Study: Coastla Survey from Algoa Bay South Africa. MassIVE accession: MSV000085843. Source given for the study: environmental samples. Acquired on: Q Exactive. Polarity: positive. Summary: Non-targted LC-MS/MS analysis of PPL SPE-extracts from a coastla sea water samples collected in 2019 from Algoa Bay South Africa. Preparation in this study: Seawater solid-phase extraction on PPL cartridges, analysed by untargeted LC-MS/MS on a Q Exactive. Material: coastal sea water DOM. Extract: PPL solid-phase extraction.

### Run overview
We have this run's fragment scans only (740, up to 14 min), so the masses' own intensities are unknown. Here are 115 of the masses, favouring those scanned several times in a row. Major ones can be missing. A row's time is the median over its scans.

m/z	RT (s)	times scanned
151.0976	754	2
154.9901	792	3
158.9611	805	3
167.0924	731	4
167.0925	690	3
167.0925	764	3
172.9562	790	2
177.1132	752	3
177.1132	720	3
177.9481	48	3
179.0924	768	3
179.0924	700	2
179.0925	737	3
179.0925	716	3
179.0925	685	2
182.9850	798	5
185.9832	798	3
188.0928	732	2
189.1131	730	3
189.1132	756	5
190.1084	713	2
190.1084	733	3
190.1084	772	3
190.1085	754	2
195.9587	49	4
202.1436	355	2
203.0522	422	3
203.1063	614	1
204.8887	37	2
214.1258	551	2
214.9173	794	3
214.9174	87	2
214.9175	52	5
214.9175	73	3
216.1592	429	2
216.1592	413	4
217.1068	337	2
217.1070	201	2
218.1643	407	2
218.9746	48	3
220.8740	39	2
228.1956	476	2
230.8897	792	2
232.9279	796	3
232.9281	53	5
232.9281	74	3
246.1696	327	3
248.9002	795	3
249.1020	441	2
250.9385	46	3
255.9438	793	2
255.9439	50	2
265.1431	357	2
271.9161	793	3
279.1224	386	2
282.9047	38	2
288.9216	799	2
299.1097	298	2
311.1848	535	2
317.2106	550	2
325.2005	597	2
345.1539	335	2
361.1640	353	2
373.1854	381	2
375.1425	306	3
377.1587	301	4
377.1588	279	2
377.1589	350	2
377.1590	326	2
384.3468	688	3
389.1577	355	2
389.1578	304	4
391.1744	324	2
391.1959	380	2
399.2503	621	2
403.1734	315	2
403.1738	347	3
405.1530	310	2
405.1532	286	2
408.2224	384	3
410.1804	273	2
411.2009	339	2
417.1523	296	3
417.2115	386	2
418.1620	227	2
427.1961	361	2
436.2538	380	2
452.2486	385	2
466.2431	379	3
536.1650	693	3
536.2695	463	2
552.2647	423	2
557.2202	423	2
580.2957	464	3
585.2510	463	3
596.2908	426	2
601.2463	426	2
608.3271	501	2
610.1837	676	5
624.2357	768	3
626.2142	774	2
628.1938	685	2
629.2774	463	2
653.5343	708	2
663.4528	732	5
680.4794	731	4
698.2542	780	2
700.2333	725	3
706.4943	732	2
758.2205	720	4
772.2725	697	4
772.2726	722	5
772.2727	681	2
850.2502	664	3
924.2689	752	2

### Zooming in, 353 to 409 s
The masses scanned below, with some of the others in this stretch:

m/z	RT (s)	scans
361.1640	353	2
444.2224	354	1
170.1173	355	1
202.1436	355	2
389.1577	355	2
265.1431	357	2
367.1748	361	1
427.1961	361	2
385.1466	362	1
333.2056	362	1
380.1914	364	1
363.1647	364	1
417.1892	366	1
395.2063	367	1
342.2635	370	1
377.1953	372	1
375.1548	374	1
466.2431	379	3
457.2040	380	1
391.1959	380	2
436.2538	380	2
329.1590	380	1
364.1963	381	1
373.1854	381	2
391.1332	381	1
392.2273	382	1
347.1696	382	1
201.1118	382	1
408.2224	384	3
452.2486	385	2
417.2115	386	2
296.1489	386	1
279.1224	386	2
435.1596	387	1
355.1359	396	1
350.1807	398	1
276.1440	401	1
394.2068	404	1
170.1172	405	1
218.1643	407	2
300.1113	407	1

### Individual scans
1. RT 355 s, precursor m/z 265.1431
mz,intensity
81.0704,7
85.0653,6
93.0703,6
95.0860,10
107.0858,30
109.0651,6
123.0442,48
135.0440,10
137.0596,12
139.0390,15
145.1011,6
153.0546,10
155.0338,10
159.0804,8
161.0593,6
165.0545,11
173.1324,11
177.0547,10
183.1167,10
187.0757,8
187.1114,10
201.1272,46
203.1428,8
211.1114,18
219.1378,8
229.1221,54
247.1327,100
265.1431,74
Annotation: C15H21O4+; most likely C15H20O4 as [M+H]+. No structure assigned. Confidence 0.96. Class: Prenol lipids.
Peak formulas, by exact mass:
- 265.1431 precursor
- 247.1327 C15H19O3+
- 229.1221 C15H17O2+
- 219.1378 C14H19O2+
- 211.1114 C15H15O+
- 203.1428 C14H19O+
- 201.1272 C14H17O+
- 187.1114 C13H15O+
- 187.0757 C12H11O2+
- 183.1167 C14H15+
- 177.0547 C10H9O3+
- 173.1324 C13H17+
- 165.0545 C9H9O3+
- 161.0593 C10H9O2+
- 159.0804 C11H11O+
- 155.0338 C7H7O4+
- 153.0546 C8H9O3+
- 145.1011 C11H13+
- 139.0390 C7H7O3+
- 137.0596 C8H9O2+
- 135.0440 C8H7O2+
- 123.0442 C7H7O2+
- 109.0651 C7H9O+
- 107.0858 C8H11+
- 95.0860 C7H11+
- 93.0703 C7H9+
- 85.0653 C5H9O+
- 81.0704 C6H9+

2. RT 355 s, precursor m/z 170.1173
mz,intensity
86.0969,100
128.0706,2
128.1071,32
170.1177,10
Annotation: C9H16NO2+; most likely C9H15NO2 as [M+H]+. No structure assigned. Confidence 0.78.
Peak formulas, by exact mass:
- 170.1177 precursor
- 128.1071 C7H14NO+
- 86.0969 C5H12N+

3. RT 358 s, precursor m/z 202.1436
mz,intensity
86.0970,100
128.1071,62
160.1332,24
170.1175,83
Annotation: C10H20NO3+; most likely C10H19NO3 as [M+H]+. No structure assigned. Confidence 0.99. Class: Carboxylic acids and derivatives.
Peak formulas, by exact mass:
- 170.1175 C9H16NO2+
- 160.1332 C8H18NO2+
- 128.1071 C7H14NO+
- 86.0970 C5H12N+

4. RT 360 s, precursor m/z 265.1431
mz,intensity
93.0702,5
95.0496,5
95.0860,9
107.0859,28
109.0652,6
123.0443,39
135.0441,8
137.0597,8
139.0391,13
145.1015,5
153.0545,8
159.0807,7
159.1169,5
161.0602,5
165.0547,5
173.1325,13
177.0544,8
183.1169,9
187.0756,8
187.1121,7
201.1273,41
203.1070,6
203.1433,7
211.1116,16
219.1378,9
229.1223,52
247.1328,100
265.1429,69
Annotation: C15H21O4+; most likely C15H20O4 as [M+H]+. No structure assigned. Confidence 0.96. Class: Prenol lipids.
Peak formulas, by exact mass:
- 265.1429 precursor
- 247.1328 C15H19O3+
- 229.1223 C15H17O2+
- 219.1378 C14H19O2+
- 211.1116 C15H15O+
- 203.1433 C14H19O+
- 203.1070 C13H15O2+
- 201.1273 C14H17O+
- 187.1121 C13H15O+
- 187.0756 C12H11O2+
- 183.1169 C14H15+
- 177.0544 C10H9O3+
- 173.1325 C13H17+
- 165.0547 C9H9O3+
- 161.0602 C10H9O2+
- 159.1169 C12H15+
- 159.0807 C11H11O+
- 153.0545 C8H9O3+
- 145.1015 C11H13+
- 139.0391 C7H7O3+
- 137.0597 C8H9O2+
- 135.0441 C8H7O2+
- 123.0443 C7H7O2+
- 109.0652 C7H9O+
- 107.0859 C8H11+
- 95.0860 C7H11+
- 95.0496 C6H7O+
- 93.0702 C7H9+

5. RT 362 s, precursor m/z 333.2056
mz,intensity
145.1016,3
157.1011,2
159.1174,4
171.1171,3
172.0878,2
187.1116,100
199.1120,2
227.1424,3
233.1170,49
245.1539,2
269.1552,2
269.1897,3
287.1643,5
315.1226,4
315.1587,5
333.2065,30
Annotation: Ion formula C20H29O4+; adduct and structure open. Confidence 0.99.
Peak formulas, by exact mass:
- 333.2065 precursor
- 287.1643 C18H23O3+
- 233.1170 C14H17O3+
- 187.1116 C13H15O+
- 159.1174 C12H15+

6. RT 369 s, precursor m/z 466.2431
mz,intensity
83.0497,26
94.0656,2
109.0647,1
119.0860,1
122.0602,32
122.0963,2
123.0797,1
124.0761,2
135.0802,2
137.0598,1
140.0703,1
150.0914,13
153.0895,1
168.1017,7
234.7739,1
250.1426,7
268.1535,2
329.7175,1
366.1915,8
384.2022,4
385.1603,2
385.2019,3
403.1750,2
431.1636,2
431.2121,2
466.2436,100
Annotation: Ion formula C24H36NO8+; adduct and structure open. Confidence 0.92.
Peak formulas, by exact mass:
- 466.2436 precursor
- 403.1750 C22H27O7+
- 385.2019 C23H29O5+
- 384.2022 C19H30NO7+
- 366.1915 C19H28NO6+
- 168.1017 C9H14NO2+
- 150.0914 C9H12NO+
- 140.0703 C7H10NO2+
- 137.0598 C8H9O2+
- 135.0802 C9H11O+
- 124.0761 C7H10NO+
- 122.0963 C8H12N+
- 122.0602 C7H8NO+
- 94.0656 C6H8N+
- 83.0497 C5H7O+

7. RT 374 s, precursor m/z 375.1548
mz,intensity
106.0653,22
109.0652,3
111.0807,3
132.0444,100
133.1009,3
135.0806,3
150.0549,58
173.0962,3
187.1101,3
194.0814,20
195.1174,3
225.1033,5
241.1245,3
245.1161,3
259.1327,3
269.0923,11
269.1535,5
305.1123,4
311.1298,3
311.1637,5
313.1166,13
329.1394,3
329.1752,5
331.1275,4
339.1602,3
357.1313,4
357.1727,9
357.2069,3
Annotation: Candidate ion formulas, none certain: C19H23N2O6+ 0.57. The first would be C19H22N2O6 as [M+H]+. Assuming C19H23N2O6+: assigned ions: 269.1535 C18H21O2+, 269.0923 C15H13N2O3+, 225.1033 C14H13N2O+, 194.0814 C10H12NO3+, 150.0549 C8H8NO2+, 132.0444 C8H6NO+, 106.0653 C7H8N+. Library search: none.

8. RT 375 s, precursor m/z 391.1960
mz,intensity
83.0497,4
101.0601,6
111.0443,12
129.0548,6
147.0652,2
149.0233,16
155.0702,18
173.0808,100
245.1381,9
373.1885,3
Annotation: Ion formula C18H31O9+; adduct and structure open. Confidence 1.00.
Peak formulas, by exact mass:
- 245.1381 C12H21O5+
- 173.0808 C8H13O4+
- 155.0702 C8H11O3+
- 149.0233 C8H5O3+
- 129.0548 C6H9O3+
- 111.0443 C6H7O2+
- 101.0601 C5H9O2+

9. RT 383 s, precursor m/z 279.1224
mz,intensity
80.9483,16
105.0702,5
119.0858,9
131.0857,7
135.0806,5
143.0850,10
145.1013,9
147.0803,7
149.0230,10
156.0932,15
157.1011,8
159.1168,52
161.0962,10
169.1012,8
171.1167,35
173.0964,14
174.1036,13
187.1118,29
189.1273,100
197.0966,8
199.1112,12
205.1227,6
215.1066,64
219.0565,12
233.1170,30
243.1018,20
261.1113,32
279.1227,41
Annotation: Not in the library, but it fragments like a known compound (CC1C(=O)OC2C1CCC1(C)C(=O)C(=O)C(O)C(C)C21) offset by -2.0157 = -H2. Formula C15H18O5, [M+H]+. Likely change: two fewer hydrogens (one more ring or double bond). The link is tentative.
Peak formulas, by exact mass:
- 279.1227 precursor
- 243.1018 C15H15O3+
- 233.1170 C14H17O3+
- 215.1066 C14H15O2+
- 205.1227 C13H17O2+
- 197.0966 C14H13O+
- 189.1273 C13H17O+
- 187.1118 C13H15O+
- 174.1036 C12H14O+•
- 173.0964 C12H13O+
- 171.1167 C13H15+
- 169.1012 C13H13+
- 161.0962 C11H13O+
- 159.1168 C12H15+
- 157.1011 C12H13+
- 156.0932 C12H12+•
- 147.0803 C10H11O+
- 145.1013 C11H13+
- 143.0850 C11H11+
- 135.0806 C9H11O+
- 131.0857 C10H11+
- 119.0858 C9H11+
- 105.0702 C8H9+

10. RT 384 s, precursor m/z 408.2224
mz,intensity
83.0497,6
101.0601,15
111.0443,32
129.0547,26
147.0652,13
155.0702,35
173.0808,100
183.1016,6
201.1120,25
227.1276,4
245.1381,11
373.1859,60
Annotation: C18H34NO9+; most likely C18H30O9 as [M+NH4]+. No structure assigned. Confidence 1.00.
Peak formulas, by exact mass:
- 373.1859 C18H29O8+
- 245.1381 C12H21O5+
- 227.1276 C12H19O4+
- 201.1120 C10H17O4+
- 183.1016 C10H15O3+
- 173.0808 C8H13O4+
- 155.0702 C8H11O3+
- 147.0652 C6H11O4+
- 129.0547 C6H9O3+
- 111.0443 C6H7O2+
- 101.0601 C5H9O2+
- 83.0497 C5H7O+
Possible structures for C18H30O9 [M+NH4]+ (probability):
- 0.13 O=C(O)CCCCC(=O)OCCCCOC(=O)CCCCC(=O)OCCO (in silico)
- 0.87 other

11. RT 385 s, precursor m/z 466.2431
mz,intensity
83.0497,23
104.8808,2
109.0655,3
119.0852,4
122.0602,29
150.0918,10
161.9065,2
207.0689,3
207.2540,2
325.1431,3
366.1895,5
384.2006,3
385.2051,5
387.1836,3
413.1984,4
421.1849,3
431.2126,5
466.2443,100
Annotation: Ion formula C24H36NO8+; adduct and structure open. Confidence 0.92.
Peak formulas, by exact mass:
- 466.2443 precursor
- 413.1984 C24H29O6+
- 150.0918 C9H12NO+
- 122.0602 C7H8NO+
- 119.0852 C9H11+
- 109.0655 C7H9O+
- 83.0497 C5H7O+

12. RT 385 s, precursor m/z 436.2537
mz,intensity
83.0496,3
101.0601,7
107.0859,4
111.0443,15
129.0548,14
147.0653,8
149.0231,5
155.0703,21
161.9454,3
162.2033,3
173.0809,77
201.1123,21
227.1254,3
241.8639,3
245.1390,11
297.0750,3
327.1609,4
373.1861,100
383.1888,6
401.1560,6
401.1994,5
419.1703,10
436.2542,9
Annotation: C20H38NO9+; most likely C20H34O9 as [M+NH4]+. No structure assigned. Confidence 0.93.
Peak formulas, by exact mass:
- 436.2542 precursor
- 373.1861 C18H29O8+
- 245.1390 C12H21O5+
- 201.1123 C10H17O4+
- 173.0809 C8H13O4+
- 155.0703 C8H11O3+
- 149.0231 C8H5O3+
- 147.0653 C6H11O4+
- 129.0548 C6H9O3+
- 111.0443 C6H7O2+
- 101.0601 C5H9O2+

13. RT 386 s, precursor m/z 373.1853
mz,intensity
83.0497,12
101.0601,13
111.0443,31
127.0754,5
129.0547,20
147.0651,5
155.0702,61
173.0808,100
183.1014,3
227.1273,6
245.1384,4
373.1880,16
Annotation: Elutes with scan 10, and the two masses fit one molecule, C18H30O9, as [M+NH4]+ there and [M+H-H2O]+ here. The ion is then C18H29O8+.
Peak formulas, by exact mass:
- 373.1880 precursor
- 245.1384 C12H21O5+
- 173.0808 C8H13O4+
- 155.0702 C8H11O3+
- 147.0651 C6H11O4+
- 129.0547 C6H9O3+
- 127.0754 C7H11O2+
- 111.0443 C6H7O2+
- 101.0601 C5H9O2+
- 83.0497 C5H7O+

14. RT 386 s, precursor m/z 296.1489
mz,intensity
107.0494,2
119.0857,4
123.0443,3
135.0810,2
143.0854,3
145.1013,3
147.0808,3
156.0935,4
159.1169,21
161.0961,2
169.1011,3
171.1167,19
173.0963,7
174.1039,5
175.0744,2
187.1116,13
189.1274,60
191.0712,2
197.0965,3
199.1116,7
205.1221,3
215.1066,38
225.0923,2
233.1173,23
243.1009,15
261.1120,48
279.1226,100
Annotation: Elutes with scan 9, and together they fit one molecule, C15H18O5, as [M+H]+ there and [M+NH4]+ here. So this ion is probably C15H22NO5+.
Peak formulas, by exact mass:
- 279.1226 C15H19O5+
- 261.1120 C15H17O4+
- 233.1173 C14H17O3+
- 225.0923 C15H13O2+
- 215.1066 C14H15O2+
- 205.1221 C13H17O2+
- 199.1116 C14H15O+
- 197.0965 C14H13O+
- 191.0712 C11H11O3+
- 187.1116 C13H15O+
- 173.0963 C12H13O+
- 169.1011 C13H13+
- 161.0961 C11H13O+
- 159.1169 C12H15+
- 147.0808 C10H11O+
- 145.1013 C11H13+
- 143.0854 C11H11+
- 123.0443 C7H7O2+
- 119.0857 C9H11+

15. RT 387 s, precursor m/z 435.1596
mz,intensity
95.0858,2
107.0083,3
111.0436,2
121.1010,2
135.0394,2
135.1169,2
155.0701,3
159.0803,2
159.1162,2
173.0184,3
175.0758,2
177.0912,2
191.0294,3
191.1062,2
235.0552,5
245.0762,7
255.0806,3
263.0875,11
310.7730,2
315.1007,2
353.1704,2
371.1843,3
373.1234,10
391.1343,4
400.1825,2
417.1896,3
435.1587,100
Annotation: Elutes with scan 10, and the two masses fit one molecule, C18H30O9, as [M+NH4]+ there and [M+2Na-H]+ here. Going by this scan only: Small ions: 135.1169 C10H15+, 121.1010 C9H13+, 95.0858 C7H11+. No confident formula. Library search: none.

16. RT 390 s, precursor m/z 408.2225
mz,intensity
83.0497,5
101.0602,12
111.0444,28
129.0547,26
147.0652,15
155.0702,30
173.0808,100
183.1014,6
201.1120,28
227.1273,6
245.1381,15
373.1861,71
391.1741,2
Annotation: C18H34NO9+; most likely C18H30O9 as [M+NH4]+. No structure assigned. Confidence 1.00.
Peak formulas, by exact mass:
- 373.1861 C18H29O8+
- 245.1381 C12H21O5+
- 201.1120 C10H17O4+
- 183.1014 C10H15O3+
- 173.0808 C8H13O4+
- 155.0702 C8H11O3+
- 147.0652 C6H11O4+
- 129.0547 C6H9O3+
- 111.0444 C6H7O2+
- 101.0602 C5H9O2+
- 83.0497 C5H7O+
Possible structures for C18H30O9 [M+NH4]+ (probability):
- 0.13 O=C(O)CCCCC(=O)OCCCCOC(=O)CCCCC(=O)OCCO (in silico)
- 0.87 other

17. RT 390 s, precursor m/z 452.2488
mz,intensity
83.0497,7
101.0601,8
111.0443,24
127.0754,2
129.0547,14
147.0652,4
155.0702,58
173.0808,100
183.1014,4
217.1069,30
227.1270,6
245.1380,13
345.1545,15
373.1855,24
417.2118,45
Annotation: C20H38NO10+; most likely C20H34O10 as [M+NH4]+. No structure assigned. Confidence 0.99. Class: Carboxylic acids and derivatives.
Peak formulas, by exact mass:
- 417.2118 C20H33O9+
- 373.1855 C18H29O8+
- 245.1380 C12H21O5+
- 217.1069 C10H17O5+
- 183.1014 C10H15O3+
- 173.0808 C8H13O4+
- 155.0702 C8H11O3+
- 129.0547 C6H9O3+
- 111.0443 C6H7O2+
- 101.0601 C5H9O2+
- 83.0497 C5H7O+

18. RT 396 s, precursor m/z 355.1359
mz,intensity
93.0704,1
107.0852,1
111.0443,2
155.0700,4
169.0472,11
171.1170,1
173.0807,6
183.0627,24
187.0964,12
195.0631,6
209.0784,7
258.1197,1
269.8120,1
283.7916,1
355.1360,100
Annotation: C15H24NaO8+; most likely C15H24O8 as [M+Na]+. No structure assigned. Confidence 0.99. Class: Carboxylic acids and derivatives.
Peak formulas, by exact mass:
- 355.1360 precursor
- 209.0784 C9H14NaO4+
- 195.0631 C8H12NaO4+
- 187.0964 C9H15O4+
- 183.0627 C7H12NaO4+
- 173.0807 C8H13O4+
- 171.1170 C13H15+
- 169.0472 C6H10NaO4+
- 155.0700 C8H11O3+
- 111.0443 C6H7O2+
- 93.0704 C7H9+

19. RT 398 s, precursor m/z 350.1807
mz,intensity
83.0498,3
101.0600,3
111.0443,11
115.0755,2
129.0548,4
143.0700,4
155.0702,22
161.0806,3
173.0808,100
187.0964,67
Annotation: Appears at about the same time as scan 18, and the two masses fit one molecule, C15H24O8, as [M+Na]+ there and [M+NH4]+ here. So this ion is probably C15H28NO8+.
Peak formulas, by exact mass:
- 187.0964 C9H15O4+
- 173.0808 C8H13O4+
- 155.0702 C8H11O3+
- 111.0443 C6H7O2+

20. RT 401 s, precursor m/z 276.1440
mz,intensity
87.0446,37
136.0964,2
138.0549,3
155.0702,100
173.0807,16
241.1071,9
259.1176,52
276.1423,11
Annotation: Ion formula C12H22NO6+; adduct and structure open. Confidence 1.00.
Peak formulas, by exact mass:
- 276.1423 precursor
- 259.1176 C12H19O6+
- 241.1071 C12H17O5+
- 173.0807 C8H13O4+
- 155.0702 C8H11O3+
- 87.0446 C4H7O2+

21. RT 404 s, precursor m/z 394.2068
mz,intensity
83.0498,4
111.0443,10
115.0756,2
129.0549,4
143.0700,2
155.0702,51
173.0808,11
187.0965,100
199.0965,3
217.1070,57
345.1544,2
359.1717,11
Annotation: C17H32NO9+; most likely C17H28O9 as [M+NH4]+. No structure assigned. Confidence 1.00. Class: Carboxylic acids and derivatives.
Peak formulas, by exact mass:
- 359.1717 C17H27O8+
- 217.1070 C10H17O5+
- 187.0965 C9H15O4+
- 173.0808 C8H13O4+
- 155.0702 C8H11O3+
- 129.0549 C6H9O3+
- 111.0443 C6H7O2+
Possible structures for C17H28O9 [M+NH4]+ (probability):
- 0.14 COC(=O)CCCCC(=O)OCCOCCOC(=O)CCCCC(=O)O (in silico)
- 0.86 other

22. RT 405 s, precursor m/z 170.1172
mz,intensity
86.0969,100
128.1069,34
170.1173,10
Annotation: Ion formula C9H16NO2+; adduct and structure open. Possibly formed in the source. Confidence 0.99.
Peak formulas, by exact mass:
- 170.1173 precursor
- 128.1069 C7H14NO+
- 86.0969 C5H12N+

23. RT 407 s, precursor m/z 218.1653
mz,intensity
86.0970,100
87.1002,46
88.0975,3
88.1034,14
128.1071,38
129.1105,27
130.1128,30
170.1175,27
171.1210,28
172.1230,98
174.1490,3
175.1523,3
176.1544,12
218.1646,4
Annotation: Best ion formula, uncertain: C11H22NO3+. The selected precursor is its M+2 isotope peak.

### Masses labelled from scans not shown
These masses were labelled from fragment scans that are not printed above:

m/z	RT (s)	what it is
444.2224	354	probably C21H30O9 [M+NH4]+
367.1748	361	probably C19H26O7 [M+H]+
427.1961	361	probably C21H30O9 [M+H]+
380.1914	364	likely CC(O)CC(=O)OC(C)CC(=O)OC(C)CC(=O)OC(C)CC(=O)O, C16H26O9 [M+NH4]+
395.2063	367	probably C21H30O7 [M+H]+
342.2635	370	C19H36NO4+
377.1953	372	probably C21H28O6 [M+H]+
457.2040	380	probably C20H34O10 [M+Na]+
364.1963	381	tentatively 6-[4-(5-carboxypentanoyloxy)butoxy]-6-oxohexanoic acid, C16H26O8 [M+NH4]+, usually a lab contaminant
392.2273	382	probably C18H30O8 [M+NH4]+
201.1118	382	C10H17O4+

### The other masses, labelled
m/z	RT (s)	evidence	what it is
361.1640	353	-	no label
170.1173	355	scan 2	probably C9H15NO2 [M+H]+
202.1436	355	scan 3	probably C10H19NO3 [M+H]+
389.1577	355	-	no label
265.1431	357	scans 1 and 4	probably C15H20O4 [M+H]+
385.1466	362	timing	probably [M+Na]+ of the molecule that gives 380.1914 (C16H26O9)
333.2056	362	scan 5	C20H29O4+
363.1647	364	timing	probably [M+H]+ of the molecule that gives 380.1914 (C16H26O9)
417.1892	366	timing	probably [M+Na]+ of the molecule that gives 395.2063 (C21H30O7)
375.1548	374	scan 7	no label
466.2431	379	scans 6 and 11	C24H36NO8+
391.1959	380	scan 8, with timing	probably [M+H]+ of the molecule that gives 408.2224 (C18H30O9)
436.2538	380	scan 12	probably C20H34O9 [M+NH4]+
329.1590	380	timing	probably [M+H-H2O]+ of the molecule that gives 364.1963 (C16H26O8), usually a lab contaminant
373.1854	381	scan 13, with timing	probably [M+H-H2O]+ of the molecule that gives 408.2224 (C18H30O9)
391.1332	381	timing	probably [M+2Na-H]+ of the molecule that gives 364.1963 (C16H26O8), usually a lab contaminant
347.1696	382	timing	probably [M+H]+ of the molecule that gives 364.1963 (C16H26O8), usually a lab contaminant
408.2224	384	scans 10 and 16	probably C18H30O9 [M+NH4]+
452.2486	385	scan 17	probably C20H34O10 [M+NH4]+
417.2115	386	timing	probably [M+H-H2O]+ of the molecule that gives 452.2486 (C20H34O10)
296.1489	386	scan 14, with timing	probably [M+NH4]+ of the molecule that gives 279.1224 (C15H18O5)
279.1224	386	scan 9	probably C15H18O5 [M+H]+
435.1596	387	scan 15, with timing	probably [M+2Na-H]+ of the molecule that gives 408.2224 (C18H30O9)
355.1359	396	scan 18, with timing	probably [M+Na]+ of the molecule that gives 350.1807 (C15H24O8)
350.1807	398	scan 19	probably C15H24O8 [M+NH4]+
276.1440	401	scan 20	C12H22NO6+
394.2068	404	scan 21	probably C17H28O9 [M+NH4]+
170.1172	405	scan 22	C9H16NO2+
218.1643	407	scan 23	perhaps an isotope peak of C11H22NO3+
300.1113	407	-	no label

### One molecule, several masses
- At 364 s, 3 masses probably come from one molecule, likely CC(O)CC(=O)OC(C)CC(=O)OC(C)CC(=O)OC(C)CC(=O)O (C16H26O9): 380.1914 [M+NH4]+, 363.1647 [M+H]+ and 385.1466 [M+Na]+.
- At 367 s, 2 masses probably come from one molecule, C21H30O7: 395.2063 [M+H]+ and 417.1892 [M+Na]+.
- At 381 s, 4 masses probably come from one molecule, tentatively 6-[4-(5-carboxypentanoyloxy)butoxy]-6-oxohexanoic acid (C16H26O8), usually a lab contaminant: 364.1963 [M+NH4]+, 347.1696 [M+H]+, 329.1590 [M+H-H2O]+ and 391.1332 [M+2Na-H]+.
- At 384 s, 4 masses probably come from one molecule, C18H30O9: 408.2224 [M+NH4]+, 391.1959 [M+H]+, 373.1854 [M+H-H2O]+ and 435.1596 [M+2Na-H]+.
- At 385 s, 2 masses probably come from one molecule, C20H34O10: 452.2486 [M+NH4]+ and 417.2115 [M+H-H2O]+.
- At 386 s, 2 masses probably come from one molecule, C15H18O5: 279.1224 [M+H]+ and 296.1489 [M+NH4]+.
- At 398 s, 2 masses probably come from one molecule, C15H24O8: 350.1807 [M+NH4]+ and 355.1359 [M+Na]+.